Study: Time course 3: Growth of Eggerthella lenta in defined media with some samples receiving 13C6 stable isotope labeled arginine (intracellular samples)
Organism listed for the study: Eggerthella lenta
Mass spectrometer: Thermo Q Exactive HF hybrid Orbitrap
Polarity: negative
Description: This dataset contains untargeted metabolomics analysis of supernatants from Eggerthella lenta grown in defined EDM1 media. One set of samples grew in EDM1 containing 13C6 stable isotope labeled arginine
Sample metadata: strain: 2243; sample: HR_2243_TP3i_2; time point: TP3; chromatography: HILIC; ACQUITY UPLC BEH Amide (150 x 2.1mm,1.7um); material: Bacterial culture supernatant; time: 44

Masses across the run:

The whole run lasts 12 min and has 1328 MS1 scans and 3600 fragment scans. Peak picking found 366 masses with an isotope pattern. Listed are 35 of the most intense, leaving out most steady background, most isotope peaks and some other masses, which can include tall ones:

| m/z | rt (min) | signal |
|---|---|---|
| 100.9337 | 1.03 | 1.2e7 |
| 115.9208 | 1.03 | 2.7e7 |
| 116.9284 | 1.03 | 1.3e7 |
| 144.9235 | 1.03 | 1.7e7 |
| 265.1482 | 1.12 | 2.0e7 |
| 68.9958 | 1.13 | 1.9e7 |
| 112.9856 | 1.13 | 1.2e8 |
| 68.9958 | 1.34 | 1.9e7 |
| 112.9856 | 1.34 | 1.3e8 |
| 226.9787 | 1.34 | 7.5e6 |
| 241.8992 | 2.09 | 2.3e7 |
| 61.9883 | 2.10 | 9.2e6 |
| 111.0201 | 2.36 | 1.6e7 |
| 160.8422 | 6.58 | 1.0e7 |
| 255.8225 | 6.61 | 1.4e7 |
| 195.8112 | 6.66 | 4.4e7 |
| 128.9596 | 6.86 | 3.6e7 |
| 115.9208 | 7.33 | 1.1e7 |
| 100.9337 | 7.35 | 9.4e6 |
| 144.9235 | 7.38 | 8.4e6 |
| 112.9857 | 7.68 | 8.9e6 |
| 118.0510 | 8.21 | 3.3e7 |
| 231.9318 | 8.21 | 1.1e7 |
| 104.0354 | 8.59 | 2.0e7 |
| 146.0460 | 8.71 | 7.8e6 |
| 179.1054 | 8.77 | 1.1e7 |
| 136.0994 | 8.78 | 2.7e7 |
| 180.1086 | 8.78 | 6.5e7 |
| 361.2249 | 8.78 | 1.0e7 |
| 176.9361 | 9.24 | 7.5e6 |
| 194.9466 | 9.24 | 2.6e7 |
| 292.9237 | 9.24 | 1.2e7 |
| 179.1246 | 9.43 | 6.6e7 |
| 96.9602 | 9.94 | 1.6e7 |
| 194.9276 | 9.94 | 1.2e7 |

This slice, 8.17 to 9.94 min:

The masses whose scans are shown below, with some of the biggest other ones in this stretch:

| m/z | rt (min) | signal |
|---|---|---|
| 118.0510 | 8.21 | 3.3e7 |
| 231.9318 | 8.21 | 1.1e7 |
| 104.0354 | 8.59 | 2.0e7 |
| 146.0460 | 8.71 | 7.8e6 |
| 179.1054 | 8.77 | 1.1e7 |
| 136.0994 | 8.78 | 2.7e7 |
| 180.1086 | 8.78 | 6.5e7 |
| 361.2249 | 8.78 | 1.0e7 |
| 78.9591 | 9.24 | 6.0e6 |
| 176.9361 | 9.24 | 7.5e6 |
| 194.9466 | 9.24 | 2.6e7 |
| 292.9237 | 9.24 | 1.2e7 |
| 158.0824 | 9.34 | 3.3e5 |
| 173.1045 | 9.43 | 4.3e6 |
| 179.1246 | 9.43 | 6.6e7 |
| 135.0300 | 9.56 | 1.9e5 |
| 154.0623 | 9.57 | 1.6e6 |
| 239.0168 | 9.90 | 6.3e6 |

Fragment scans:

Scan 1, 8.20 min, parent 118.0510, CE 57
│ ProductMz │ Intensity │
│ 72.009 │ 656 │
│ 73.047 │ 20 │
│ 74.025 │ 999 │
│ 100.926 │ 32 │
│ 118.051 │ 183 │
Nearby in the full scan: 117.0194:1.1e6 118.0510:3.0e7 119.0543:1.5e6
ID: [M-H]- of C4H9NO3: threonine, CC(O)C(N)C(=O)O. Estimated probability 0.93. Class: Carboxylic acids and derivatives.
Ranked candidates for C4H9NO3 [M-H]-:
  threonine, CC(O)C(N)C(=O)O: 93%
  something else: 7%
Peaks:
  118.051 precursor
  74.025 C2H4NO2- glycinate
  72.009 C2H2NO2- (loss of C2H6O)

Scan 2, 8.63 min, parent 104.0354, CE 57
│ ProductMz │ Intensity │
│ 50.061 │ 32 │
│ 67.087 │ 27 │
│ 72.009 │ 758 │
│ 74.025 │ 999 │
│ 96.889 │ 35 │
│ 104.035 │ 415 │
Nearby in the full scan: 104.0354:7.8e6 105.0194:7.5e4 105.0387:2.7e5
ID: C3H6NO3-; most likely C3H7NO3 as [M-H]-. No structure assigned. Estimated probability 0.91.
Ranked candidates for C3H7NO3 [M-H]-:
  SERINE, NC(CO)C(=O)O: 49%
  2,3-dihydroxypropanamide, NC(=O)C(O)CO: 12%
  N,2-dihydroxy-N-methylacetamide, CN(O)C(=O)CO (in silico): 3%
  something else: 36%
Peaks:
  104.035 precursor
  74.025 C2H4NO2- (loss of CH2O)
  72.009 C2H2NO2- (loss of CH4O)

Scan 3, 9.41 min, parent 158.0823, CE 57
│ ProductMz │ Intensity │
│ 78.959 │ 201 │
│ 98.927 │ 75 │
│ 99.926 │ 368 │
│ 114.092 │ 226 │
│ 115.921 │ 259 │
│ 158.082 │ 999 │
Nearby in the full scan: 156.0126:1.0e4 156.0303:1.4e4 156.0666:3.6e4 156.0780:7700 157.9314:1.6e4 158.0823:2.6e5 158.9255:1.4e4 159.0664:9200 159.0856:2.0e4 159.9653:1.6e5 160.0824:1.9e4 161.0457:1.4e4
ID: Composition C7H12NO3-; not identified further. A better scan would help confirm this.

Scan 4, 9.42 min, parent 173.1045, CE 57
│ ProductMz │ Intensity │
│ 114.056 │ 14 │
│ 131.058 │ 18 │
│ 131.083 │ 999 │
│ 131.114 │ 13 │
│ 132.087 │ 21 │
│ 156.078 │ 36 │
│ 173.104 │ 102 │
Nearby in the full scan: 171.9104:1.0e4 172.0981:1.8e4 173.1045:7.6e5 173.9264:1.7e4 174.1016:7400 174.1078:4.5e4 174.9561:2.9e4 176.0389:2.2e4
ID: [M-H]- of C6H14N4O2: Arginine, NC(N)=NCCCC(N)C(=O)O. Estimated probability 0.92. Class: Carboxylic acids and derivatives.
Ranked candidates for C6H14N4O2 [M-H]-:
  Arginine, NC(N)=NCCCC(N)C(=O)O: 92%
  something else: 8%
Peaks:
  173.104 precursor
  131.083 C5H11N2O2- (loss of CH2N2)

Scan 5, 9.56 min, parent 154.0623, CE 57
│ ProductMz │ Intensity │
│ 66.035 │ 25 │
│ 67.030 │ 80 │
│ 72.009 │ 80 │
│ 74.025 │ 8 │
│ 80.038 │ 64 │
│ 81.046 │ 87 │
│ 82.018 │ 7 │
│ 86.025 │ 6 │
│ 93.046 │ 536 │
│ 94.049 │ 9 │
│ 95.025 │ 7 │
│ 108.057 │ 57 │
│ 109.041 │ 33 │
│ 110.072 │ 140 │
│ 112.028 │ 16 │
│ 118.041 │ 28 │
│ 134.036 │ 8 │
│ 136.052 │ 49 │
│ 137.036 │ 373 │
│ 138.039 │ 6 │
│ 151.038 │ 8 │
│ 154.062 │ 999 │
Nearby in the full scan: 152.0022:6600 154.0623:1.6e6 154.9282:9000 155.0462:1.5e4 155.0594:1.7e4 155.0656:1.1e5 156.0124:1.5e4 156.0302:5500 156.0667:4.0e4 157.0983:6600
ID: [M-H]- of histidine (C6H9N3O2); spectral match. C(c1cnc[nH]1)C(N)C(=O)O. (Carboxylic acids and derivatives).
Peaks:
  154.062 precursor
  137.036 C6H5N2O2- (loss of NH3)
  136.052 C6H6N3O- (loss of H2O)
  118.041 C6H4N3- (loss of 2 H2O)
  110.072 C5H8N3- (loss of CO2)
  109.041 C5H5N2O- (loss of CH3NO)
  108.057 C5H6N3- (loss of CH2O2)
  93.046 C5H5N2- (loss of CH3NO2)
  81.046 C4H5N2- (piece *Cc1cnc[nH]1)
  80.038 C4H4N2-•
  74.025 C2H4NO2- glycinate
  72.009 C2H2NO2- (loss of C4H6N2)
  67.030 C3H3N2- (loss of C3H5NO2)
  66.035 C4H4N- (loss of C2H4N2O2)

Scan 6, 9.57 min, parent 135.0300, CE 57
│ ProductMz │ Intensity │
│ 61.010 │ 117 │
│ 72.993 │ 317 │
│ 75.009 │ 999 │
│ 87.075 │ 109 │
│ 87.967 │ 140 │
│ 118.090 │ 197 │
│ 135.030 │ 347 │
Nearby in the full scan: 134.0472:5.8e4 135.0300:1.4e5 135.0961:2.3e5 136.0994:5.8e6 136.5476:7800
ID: Composition C4H7O5-; not identified further. Estimated probability 1.00.
Peaks:
  135.030 precursor
  75.009 C2H3O3- (loss of C2H4O2)
  72.993 C2HO3- (loss of C2H6O2)

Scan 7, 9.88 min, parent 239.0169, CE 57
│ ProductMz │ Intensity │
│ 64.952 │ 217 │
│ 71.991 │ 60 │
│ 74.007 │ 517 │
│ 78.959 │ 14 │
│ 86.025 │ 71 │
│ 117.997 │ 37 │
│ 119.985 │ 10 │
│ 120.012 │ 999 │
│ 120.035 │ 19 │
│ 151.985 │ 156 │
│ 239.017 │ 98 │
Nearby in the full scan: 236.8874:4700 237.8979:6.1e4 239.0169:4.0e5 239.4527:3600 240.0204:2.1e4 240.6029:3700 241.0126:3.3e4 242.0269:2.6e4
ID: Neutral formula C6H12N2O4S2 ([M-H]-); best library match Cystine, SMILES OC(=O)C(N)CSSCC(N)C(=O)O. Belongs to Carboxylic acids and derivatives.
Peaks:
  239.017 precursor
  151.985 C3H6NO2S2- (loss of C3H5NO2)
  120.012 C3H6NO2S- (loss of C3H5NO2S)
  117.997 C3H4NO2S- (loss of C3H7NO2S)
  86.025 C3H4NO2- (loss of C3H7NO2S2)
  74.007 C2H4NS- (loss of C4H7NO4S)
  71.991 C2H2NS- (loss of C4H9NO4S)
  64.952 HS2- (loss of C6H10N2O4)

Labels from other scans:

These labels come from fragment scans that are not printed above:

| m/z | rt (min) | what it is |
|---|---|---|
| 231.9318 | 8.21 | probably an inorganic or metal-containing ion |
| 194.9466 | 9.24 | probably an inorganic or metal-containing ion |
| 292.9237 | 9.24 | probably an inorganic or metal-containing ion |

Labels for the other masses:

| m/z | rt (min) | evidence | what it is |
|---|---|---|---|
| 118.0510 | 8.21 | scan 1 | threonine, C4H9NO3 [M-H]- |
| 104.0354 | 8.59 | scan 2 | probably C3H7NO3 [M-H]- |
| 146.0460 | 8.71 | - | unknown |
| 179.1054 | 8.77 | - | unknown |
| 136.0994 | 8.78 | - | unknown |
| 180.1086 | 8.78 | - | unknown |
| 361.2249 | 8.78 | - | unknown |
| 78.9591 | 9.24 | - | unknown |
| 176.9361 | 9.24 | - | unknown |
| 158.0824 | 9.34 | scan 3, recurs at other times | probably C7H12NO3- (perhaps background, or a peak's tail) |
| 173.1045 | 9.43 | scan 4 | Arginine, C6H14N4O2 [M-H]- |
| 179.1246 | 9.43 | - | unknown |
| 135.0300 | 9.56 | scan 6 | C4H7O5- |
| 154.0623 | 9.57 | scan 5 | putatively histidine, C6H9N3O2 [M-H]- |
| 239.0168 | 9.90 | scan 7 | putatively Cystine, C6H12N2O4S2 [M-H]- |